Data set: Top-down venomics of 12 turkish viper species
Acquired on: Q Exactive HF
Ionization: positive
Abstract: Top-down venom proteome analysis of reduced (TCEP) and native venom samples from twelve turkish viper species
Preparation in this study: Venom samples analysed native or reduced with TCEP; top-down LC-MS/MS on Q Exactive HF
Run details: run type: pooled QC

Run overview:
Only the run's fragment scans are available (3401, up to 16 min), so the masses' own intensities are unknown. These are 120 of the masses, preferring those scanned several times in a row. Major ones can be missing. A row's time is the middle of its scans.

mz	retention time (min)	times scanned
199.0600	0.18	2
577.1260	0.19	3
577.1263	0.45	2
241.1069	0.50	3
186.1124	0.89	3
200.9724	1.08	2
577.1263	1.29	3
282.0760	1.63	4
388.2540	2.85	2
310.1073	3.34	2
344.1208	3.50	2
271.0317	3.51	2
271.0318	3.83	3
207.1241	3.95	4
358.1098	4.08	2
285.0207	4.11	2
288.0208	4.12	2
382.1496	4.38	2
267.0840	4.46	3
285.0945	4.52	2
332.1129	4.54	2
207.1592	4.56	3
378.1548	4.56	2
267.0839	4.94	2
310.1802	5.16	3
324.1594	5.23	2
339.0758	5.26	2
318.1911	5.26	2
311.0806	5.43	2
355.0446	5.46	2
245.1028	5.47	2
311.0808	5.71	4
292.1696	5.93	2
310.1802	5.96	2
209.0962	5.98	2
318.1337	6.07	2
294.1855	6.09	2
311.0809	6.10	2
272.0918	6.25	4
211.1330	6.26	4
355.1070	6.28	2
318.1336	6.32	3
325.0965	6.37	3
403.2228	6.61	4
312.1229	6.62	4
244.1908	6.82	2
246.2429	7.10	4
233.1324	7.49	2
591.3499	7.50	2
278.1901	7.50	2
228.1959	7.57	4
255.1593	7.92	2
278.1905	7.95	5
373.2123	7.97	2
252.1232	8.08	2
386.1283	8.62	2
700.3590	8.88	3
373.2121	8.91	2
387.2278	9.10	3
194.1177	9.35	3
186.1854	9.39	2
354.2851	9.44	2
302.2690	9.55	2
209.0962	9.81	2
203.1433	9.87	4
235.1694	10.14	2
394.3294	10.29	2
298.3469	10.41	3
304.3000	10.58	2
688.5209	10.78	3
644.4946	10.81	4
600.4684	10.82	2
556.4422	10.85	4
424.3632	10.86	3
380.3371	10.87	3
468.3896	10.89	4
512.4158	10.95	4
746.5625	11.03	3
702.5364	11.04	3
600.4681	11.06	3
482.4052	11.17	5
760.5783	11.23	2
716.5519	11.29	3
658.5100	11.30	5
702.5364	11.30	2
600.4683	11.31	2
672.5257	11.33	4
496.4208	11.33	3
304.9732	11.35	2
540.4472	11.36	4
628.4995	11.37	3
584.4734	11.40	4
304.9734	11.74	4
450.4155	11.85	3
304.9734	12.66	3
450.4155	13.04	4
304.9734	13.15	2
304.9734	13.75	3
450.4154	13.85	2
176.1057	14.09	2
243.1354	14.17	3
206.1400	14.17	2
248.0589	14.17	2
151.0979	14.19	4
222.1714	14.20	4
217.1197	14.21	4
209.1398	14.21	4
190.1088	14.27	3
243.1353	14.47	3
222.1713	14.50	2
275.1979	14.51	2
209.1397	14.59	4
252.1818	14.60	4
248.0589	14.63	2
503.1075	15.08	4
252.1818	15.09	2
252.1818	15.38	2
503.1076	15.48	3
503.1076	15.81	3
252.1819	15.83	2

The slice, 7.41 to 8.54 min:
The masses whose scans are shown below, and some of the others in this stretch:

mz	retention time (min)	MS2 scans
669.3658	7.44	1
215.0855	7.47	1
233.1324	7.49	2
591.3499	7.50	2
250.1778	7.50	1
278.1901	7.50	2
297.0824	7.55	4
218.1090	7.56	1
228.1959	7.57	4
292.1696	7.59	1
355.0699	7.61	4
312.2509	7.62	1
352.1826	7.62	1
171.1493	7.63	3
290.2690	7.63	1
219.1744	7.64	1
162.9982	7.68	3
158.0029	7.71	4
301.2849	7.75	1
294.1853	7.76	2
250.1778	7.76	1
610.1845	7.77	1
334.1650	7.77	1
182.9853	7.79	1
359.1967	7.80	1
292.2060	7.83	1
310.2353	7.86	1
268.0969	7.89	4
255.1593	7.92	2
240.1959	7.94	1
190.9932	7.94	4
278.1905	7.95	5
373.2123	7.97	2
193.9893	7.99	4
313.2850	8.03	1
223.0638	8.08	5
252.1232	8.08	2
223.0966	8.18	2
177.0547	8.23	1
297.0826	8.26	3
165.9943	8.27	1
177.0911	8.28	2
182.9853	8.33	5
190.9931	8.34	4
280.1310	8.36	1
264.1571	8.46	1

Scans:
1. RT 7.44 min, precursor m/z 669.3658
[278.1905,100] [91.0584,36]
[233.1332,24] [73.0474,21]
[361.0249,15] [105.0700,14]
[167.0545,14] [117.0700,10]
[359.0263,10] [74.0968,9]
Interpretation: Fragments with one fitting formula: 117.0700 C9H9+, 105.0700 C8H9+, 74.0968 C4H12N+.

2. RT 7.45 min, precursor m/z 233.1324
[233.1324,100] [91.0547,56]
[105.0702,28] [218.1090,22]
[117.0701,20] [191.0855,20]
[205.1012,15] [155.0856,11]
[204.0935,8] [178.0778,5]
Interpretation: The ion is C18H17+. (p = 1.00).
Peaks:
233.1324 C18H17+ (precursor)
218.1090 C17H14+•
205.1012 C16H13+ loss of C2H4
204.0935 C16H12+•
191.0855 C15H11+ loss of C3H6
155.0856 C12H11+ loss of C6H6
117.0701 C9H9+
105.0702 C8H9+
91.0547 C7H7+

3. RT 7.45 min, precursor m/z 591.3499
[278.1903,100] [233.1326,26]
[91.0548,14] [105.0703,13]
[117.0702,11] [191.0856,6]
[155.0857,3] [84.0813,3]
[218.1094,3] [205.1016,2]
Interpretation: Fragments with one fitting formula: 117.0702 C9H9+, 105.0703 C8H9+, 91.0548 C7H7+. Candidate ion formulas, none certain: C28H51N2O11+, score 0.44.

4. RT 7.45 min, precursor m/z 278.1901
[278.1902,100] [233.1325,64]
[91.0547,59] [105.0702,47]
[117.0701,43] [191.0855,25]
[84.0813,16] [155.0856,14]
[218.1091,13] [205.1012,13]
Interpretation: C20H23N, seen as [M+H]+. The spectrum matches Amitriptyline, CN(C)CCC=C1c2ccccc2CCc2ccccc21 (MSI level 2). Belongs to Benzenoids > Dibenzocycloheptenes.
Peaks:
278.1902 C20H24N+ (precursor)
233.1325 C18H17+ loss of C2H7N
218.1091 C17H14+•
205.1012 C16H13+ (*C=C1c2ccccc2CCc2ccccc21)
191.0855 C15H11+ loss of C5H13N
155.0856 C12H11+
117.0701 C9H9+
105.0702 C8H9+
91.0547 C7H7+ benzyl/tropylium
84.0813 C5H10N+

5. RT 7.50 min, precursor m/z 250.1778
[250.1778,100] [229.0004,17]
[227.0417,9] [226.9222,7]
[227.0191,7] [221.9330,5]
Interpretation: The ion is C13H25NNaO2+. Another ion of the same compound would help confirm this.

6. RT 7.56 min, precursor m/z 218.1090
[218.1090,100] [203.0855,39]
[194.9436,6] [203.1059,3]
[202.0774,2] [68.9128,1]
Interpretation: Candidate ion formulas, none certain: C12H13FN3+, score 0.44.

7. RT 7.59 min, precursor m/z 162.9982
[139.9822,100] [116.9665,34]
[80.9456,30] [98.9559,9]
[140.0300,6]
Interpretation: Likely inorganic or metal-containing ion. (p = 0.80)

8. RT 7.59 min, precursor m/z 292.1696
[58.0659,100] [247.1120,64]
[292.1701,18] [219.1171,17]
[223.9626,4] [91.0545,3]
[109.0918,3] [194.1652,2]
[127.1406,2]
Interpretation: Tentatively Cotriptyline, CN(C)CC(=O)C=C1c2ccccc2CCc2ccccc21 (C20H21NO, [M+H]+). (p = 0.52). Likely class: Dibenzocycloheptenes.
Chance of each structure for C20H21NO [M+H]+:
Cotriptyline, CN(C)CC(=O)C=C1c2ccccc2CCc2ccccc21, p=52%
2-(2,5-diphenylfuran-3-yl)-N,N-dimethylethanamine, CN(C)CCc1cc(-c2ccccc2)oc1-c1ccccc1, p=24%
none of these, p=24%
Peaks:
292.1701 C20H22NO+ (precursor)
247.1120 C18H15O+ loss of C2H7N
219.1171 C17H15+ loss of C3H7NO
58.0659 C3H8N+

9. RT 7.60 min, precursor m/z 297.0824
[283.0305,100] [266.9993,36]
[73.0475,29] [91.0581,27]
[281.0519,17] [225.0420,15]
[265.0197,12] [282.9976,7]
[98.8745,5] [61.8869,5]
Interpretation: Likely iron adduct ion: FeC10H25O4S+. (p = 0.68)

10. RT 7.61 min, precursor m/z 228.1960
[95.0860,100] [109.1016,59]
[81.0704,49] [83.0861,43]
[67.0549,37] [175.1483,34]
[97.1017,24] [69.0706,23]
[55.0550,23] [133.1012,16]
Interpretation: The ion is C13H26NO2+. (p = 1.00). Likely class: Fatty Acyls.
Peaks:
175.1483 C13H19+ loss of 2 H2O + NH3
133.1012 C10H13+
109.1016 C8H13+
97.1017 C7H13+
95.0860 C7H11+
83.0861 C6H11+
81.0704 C6H9+
69.0706 C5H9+
67.0549 C5H7+
55.0550 C4H7+

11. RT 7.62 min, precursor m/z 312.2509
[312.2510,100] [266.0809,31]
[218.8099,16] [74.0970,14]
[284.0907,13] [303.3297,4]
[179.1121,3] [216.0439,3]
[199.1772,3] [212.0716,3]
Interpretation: The ion is C16H35NNaO3+. Another ion of the same compound would help confirm this.

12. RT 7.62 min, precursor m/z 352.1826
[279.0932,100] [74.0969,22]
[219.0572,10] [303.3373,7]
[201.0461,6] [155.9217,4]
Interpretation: Fragments with one fitting formula: 74.0969 C4H12N+. Candidate ion formulas, none certain: C23H27ClN+, score 0.27.

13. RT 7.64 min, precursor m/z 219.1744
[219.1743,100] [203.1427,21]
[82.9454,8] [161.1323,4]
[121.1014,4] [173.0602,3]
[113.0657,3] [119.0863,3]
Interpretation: The ion is C15H23O+. (p = 1.00).
Peaks:
219.1743 C15H23O+ (precursor)
203.1427 C14H19O+ loss of CH4
161.1323 C12H17+ loss of C3H6O
121.1014 C9H13+ loss of C6H10O
119.0863 C9H11+

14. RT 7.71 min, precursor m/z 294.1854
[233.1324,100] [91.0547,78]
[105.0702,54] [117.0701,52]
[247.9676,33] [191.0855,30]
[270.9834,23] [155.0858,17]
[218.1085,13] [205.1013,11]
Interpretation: The ion is C20H24NO+. (p = 1.00). Likely class: Dibenzocycloheptenes.
Peaks:
233.1324 C18H17+ loss of C2H7NO
218.1085 C17H14+•
205.1013 C16H13+ loss of C4H11NO
191.0855 C15H11+
155.0858 C12H11+
117.0701 C9H9+
105.0702 C8H9+
91.0547 C7H7+

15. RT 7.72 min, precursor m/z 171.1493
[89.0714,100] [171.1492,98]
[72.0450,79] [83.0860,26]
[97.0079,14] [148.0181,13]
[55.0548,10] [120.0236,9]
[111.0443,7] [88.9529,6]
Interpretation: Tentatively 3-Cyclohexyl-1,1-dimethylurea, CN(C)C(=O)NC1CCCCC1 (C9H18N2O, [M+H]+). (p = 0.50).
Chance of each structure for C9H18N2O [M+H]+:
3-Cyclohexyl-1,1-dimethylurea, CN(C)C(=O)NC1CCCCC1, p=50%
none of these, p=50%
Peaks:
171.1492 C9H19N2O+ (precursor)
89.0714 C3H9N2O+ loss of C6H10
83.0860 C6H11+ loss of C3H8N2O
72.0450 C3H6NO+ loss of C6H13N
55.0548 C4H7+

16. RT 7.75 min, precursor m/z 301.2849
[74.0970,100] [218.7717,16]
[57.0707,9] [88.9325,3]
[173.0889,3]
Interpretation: Tentative composition C17H37N2O2+. (p = 0.83).
Peaks:
74.0970 C4H12N+
57.0707 C4H9+

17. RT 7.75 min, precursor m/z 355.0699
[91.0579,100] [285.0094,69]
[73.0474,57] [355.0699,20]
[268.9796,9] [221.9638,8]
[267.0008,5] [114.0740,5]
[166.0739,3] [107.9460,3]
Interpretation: Likely siloxane background ion. (p = 0.95)

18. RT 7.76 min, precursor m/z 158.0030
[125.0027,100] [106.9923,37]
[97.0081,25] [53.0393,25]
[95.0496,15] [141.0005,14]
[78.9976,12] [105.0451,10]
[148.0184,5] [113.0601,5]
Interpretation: Fragments with one fitting formula: 53.0393 C4H5+.

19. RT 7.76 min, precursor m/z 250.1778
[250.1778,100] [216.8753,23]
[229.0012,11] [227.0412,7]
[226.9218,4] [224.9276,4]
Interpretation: The ion is C13H25NNaO2+. Another ion of the same compound would help confirm this.

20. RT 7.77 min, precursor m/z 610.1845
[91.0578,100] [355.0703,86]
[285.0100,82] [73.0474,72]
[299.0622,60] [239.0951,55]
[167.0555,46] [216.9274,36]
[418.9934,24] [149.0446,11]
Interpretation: Likely siloxane background ion. (p = 0.95)

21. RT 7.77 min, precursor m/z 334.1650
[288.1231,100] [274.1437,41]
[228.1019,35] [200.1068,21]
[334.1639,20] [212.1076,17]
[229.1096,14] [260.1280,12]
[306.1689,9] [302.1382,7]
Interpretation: Ion C18H24NO5+, likely [M+H]+ of C18H23NO5; structure open. (p = 0.85).
Peaks:
334.1639 C18H24NO5+ (precursor)
302.1382 C17H20NO4+ loss of CH4O
288.1231 C16H18NO4+ loss of C2H6O
274.1437 C16H20NO3+ loss of C2H4O2
260.1280 C15H18NO3+ loss of C3H6O2
229.1096 C14H15NO2+•
228.1019 C14H14NO2+
212.1076 C14H14NO+
200.1068 C13H14NO+

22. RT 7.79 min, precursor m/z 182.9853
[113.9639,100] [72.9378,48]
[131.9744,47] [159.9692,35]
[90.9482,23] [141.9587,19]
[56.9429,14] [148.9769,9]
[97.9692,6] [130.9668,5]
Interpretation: Likely inorganic or metal-containing ion. (p = 0.80)

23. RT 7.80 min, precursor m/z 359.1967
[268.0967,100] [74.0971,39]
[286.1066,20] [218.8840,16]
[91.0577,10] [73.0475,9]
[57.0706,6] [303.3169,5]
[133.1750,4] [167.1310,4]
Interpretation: Fragments with one fitting formula: 74.0971 C4H12N+, 57.0706 C4H9+.

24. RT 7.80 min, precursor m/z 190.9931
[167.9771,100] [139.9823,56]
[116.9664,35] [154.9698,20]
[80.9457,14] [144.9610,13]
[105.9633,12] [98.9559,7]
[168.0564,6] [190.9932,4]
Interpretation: Likely inorganic or metal-containing ion. (p = 0.80)

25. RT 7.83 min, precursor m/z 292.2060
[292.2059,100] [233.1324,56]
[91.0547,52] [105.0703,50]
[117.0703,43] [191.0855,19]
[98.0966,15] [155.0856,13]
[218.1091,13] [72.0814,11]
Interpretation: Ion C21H26N+, likely [M+H]+ of C21H25N; structure open. (p = 0.98). Likely class: Dibenzocycloheptenes.
Chance of each structure:
CCN(C)CCC=C1c2ccccc2CCc2ccccc21 as [M+H]+, p=44%
CC(C)NCCC=C1c2ccccc2CCc2ccccc21 as [M+H]+, p=17%
C[N+](C)(C)CCC=C1c2ccccc2CCc2ccccc21 as [M]+, p=6%
none of these, p=33%
Peaks:
292.2059 C21H26N+ (precursor)
233.1324 C18H17+ loss of C3H9N
218.1091 C17H14+•
191.0855 C15H11+
155.0856 C12H11+
117.0703 C9H9+
105.0703 C8H9+
98.0966 C6H12N+
91.0547 C7H7+
72.0814 C4H10N+

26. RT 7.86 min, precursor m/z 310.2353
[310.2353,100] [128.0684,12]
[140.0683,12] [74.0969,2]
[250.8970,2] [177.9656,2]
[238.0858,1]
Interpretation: Ion C16H33NNaO3+, likely [M+Na]+ of C16H33NO3; structure open. (p = 0.74). Likely class: Fatty Acyls.
Chance of each structure for C16H33NO3 [M+Na]+:
Lauryl diethanolamide, CCCCCCCCCCCC(=O)N(CCO)CCO, p=35%
none of these, p=65%
Peaks:
310.2353 C16H33NNaO3+ (precursor)
140.0683 C5H11NNaO2+
128.0684 C4H11NNaO2+
74.0969 C4H12N+

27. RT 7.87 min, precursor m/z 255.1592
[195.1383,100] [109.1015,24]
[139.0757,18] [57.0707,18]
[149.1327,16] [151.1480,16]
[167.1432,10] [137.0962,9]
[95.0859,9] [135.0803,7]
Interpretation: Ion C14H23O4+, likely [M+H]+ of C14H22O4; structure open. (p = 0.91).
Peaks:
195.1383 C12H19O2+ loss of C2H4O2
167.1432 C11H19O+ loss of C3H4O3
151.1480 C11H19+
149.1327 C11H17+
139.0757 C8H11O2+
137.0962 C9H13O+
135.0803 C9H11O+
109.1015 C8H13+
95.0859 C7H11+
57.0707 C4H9+

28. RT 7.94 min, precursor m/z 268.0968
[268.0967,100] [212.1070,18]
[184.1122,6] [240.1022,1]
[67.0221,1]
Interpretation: The ion is C16H14NO3+. (p = 1.00). Likely class: Coumarins and derivatives.
Peaks:
268.0967 C16H14NO3+ (precursor)
240.1022 C15H14NO2+ loss of CO
212.1070 C14H14NO+ loss of C2O2
184.1122 C13H14N+ loss of C3O3

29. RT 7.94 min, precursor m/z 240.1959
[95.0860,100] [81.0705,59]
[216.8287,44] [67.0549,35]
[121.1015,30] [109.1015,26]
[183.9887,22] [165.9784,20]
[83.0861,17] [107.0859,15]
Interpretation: The ion is C14H26NO2+. (p = 0.99).
Peaks:
121.1015 C9H13+
109.1015 C8H13+
107.0859 C8H11+
95.0860 C7H11+
83.0861 C6H11+
81.0705 C6H9+
67.0549 C5H7+

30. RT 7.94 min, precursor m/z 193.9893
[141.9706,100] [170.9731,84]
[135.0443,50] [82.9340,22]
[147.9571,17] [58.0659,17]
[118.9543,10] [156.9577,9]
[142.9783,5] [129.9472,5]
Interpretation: Likely inorganic or metal-containing ion. (p = 0.80)

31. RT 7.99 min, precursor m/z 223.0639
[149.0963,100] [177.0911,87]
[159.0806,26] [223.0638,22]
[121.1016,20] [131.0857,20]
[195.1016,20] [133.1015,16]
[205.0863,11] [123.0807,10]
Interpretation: Fragments with one fitting formula: 131.0857 C10H11+.

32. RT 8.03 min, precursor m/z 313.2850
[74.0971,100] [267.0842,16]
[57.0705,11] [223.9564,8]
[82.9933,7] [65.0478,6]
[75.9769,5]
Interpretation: Tentative composition C18H37N2O2+. (p = 0.85).
Peaks:
74.0971 C4H12N+
57.0705 C4H9+

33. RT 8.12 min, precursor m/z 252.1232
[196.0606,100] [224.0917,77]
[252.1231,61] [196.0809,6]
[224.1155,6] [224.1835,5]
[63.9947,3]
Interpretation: Ion C13H18NO4+, likely [M+H]+ of C13H17NO4; structure open. (p = 0.93).
Chance of each structure for C13H17NO4 [M+H]+:
CCOC(=O)c1cc(C(=O)OCC)c(C)nc1C, p=41%
none of these, p=59%
Peaks:
252.1231 C13H18NO4+ (precursor)
224.0917 C11H14NO4+ loss of C2H4
196.0606 C9H10NO4+ loss of C4H8

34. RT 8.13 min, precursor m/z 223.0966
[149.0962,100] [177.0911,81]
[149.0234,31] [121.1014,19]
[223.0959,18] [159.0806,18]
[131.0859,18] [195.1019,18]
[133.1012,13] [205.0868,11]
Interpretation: Level 3: related to the [M+H]+ ion of Cantharidin, CC12C(=O)OC(=O)C1(C)C1CCC2O1, with +C2H2 (+26.0157 Da). So [M+H]+ of C12H14O4. The formula is firmer than the structure.
Peaks:
223.0959 C12H15O4+ (precursor)
205.0868 C12H13O3+ loss of H2O
195.1019 C11H15O3+ loss of CO
177.0911 C11H13O2+ loss of CH2O2
159.0806 C11H11O+ loss of CH2O2 + H2O
149.0962 C10H13O+ loss of C2H2O3
133.1012 C10H13+ loss of C2H2O4
131.0859 C10H11+ loss of C2H4O4
121.1014 C9H13+

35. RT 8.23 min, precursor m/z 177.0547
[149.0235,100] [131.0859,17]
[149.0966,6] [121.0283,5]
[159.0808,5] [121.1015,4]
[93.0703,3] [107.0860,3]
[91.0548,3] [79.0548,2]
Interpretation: Tentatively Monoethyl phthalate, CCOC(=O)c1ccccc1C(=O)O (C10H10O4, [M+H-H2O]+). (p = 0.64).
Chance of each structure for C10H10O4 [M+H-H2O]+:
Monoethyl phthalate, CCOC(=O)c1ccccc1C(=O)O, p=64%
none of these, p=36%
Peaks:
149.0235 C8H5O3+ loss of C2H4
121.0283 C7H5O2+ loss of C3H4O

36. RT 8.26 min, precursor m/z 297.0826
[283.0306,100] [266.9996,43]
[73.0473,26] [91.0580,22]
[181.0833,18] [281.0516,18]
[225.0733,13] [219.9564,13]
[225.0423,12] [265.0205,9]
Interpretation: Likely iron adduct ion: FeC10H25O4S+. (p = 0.68)

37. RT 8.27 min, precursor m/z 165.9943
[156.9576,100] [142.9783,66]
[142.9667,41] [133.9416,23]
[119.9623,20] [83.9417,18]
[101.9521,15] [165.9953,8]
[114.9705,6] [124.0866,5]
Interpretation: Likely inorganic or metal-containing ion. (p = 0.80)

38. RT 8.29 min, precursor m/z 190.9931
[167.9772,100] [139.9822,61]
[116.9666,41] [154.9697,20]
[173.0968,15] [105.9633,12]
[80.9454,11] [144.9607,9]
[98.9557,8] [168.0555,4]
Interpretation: Likely inorganic or metal-containing ion. (p = 0.80)

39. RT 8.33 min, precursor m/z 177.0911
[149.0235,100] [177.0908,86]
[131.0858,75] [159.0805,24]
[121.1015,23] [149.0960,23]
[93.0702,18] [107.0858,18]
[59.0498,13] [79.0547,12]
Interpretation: The ion is C11H13O2+. (p = 0.99).
Peaks:
177.0908 C11H13O2+ (precursor)
159.0805 C11H11O+ loss of H2O
149.0960 C10H13O+ loss of CO
131.0858 C10H11+ loss of CH2O2
121.1015 C9H13+ loss of C2O2
107.0858 C8H11+ loss of C3H2O2
93.0702 C7H9+ loss of C4H4O2
79.0547 C6H7+ loss of C5H6O2
59.0498 C3H7O+

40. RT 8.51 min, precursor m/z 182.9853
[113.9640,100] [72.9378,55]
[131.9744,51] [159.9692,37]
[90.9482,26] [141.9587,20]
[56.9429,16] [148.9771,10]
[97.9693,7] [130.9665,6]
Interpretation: Likely inorganic or metal-containing ion. (p = 0.80)

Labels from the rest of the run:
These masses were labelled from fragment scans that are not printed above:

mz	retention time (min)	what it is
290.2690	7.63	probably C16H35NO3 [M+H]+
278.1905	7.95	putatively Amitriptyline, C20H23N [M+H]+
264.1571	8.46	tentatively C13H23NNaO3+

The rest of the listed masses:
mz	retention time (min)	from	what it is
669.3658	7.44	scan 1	unknown
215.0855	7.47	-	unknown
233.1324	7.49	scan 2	C18H17+
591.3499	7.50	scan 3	unknown
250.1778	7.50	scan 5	probably C13H25NNaO2+
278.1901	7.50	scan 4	putatively Amitriptyline, C20H23N [M+H]+
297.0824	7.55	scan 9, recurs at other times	probably an iron adduct ion (perhaps background, or a peak's tail)
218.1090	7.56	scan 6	unknown
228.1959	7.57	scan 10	C13H26NO2+
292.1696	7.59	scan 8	tentatively Cotriptyline, C20H21NO [M+H]+
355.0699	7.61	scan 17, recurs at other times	probably a siloxane background ion (perhaps background, or a peak's tail)
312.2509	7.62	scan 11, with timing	probably [M+Na]+ of the molecule that gives 290.2690 (C16H35NO3)
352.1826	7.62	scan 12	unknown
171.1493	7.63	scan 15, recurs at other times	tentatively 3-Cyclohexyl-1,1-dimethylurea, C9H18N2O [M+H]+ (perhaps background, or a peak's tail)
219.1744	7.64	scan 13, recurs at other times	C15H23O+ (perhaps background, or a peak's tail)
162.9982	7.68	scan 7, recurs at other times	probably an inorganic or metal-containing ion (perhaps background, or a peak's tail)
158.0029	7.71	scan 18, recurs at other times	unknown (perhaps background, or a peak's tail)
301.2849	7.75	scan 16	tentatively C17H37N2O2+
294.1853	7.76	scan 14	C20H24NO+
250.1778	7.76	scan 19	probably C13H25NNaO2+
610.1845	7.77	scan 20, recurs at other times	probably a siloxane background ion (perhaps background, or a peak's tail)
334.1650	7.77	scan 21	probably C18H23NO5 [M+H]+
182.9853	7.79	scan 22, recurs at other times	probably an inorganic or metal-containing ion (perhaps background, or a peak's tail)
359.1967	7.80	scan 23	unknown
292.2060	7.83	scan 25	probably C21H25N [M+H]+
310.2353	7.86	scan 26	probably C16H33NO3 [M+Na]+
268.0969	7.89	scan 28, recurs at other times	C16H14NO3+ (perhaps background, or a peak's tail)
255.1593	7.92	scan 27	probably C14H22O4 [M+H]+
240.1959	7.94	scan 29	C14H26NO2+
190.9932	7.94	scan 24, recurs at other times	probably an inorganic or metal-containing ion (perhaps background, or a peak's tail)
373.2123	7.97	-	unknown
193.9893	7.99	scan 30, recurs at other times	probably an inorganic or metal-containing ion (perhaps background, or a peak's tail)
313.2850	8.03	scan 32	tentatively C18H37N2O2+
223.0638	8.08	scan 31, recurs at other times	unknown (perhaps background, or a peak's tail)
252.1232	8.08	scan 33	probably C13H17NO4 [M+H]+
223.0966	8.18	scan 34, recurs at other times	probably C12H14O4 [M+H]+ (perhaps background, or a peak's tail)
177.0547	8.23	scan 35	tentatively Monoethyl phthalate, C10H10O4 [M+H-H2O]+, usually a lab contaminant
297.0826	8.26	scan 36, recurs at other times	probably an iron adduct ion (perhaps background, or a peak's tail)
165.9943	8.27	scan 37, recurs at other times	probably an inorganic or metal-containing ion (perhaps background, or a peak's tail)
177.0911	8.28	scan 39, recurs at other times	C11H13O2+ (perhaps background, or a peak's tail)
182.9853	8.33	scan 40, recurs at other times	probably an inorganic or metal-containing ion (perhaps background, or a peak's tail)
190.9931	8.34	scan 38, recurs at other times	probably an inorganic or metal-containing ion (perhaps background, or a peak's tail)
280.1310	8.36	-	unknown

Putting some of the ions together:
- At 7.63 min, 2 masses probably come from one molecule, C16H35NO3: 290.2690 [M+H]+ and 312.2509 [M+Na]+.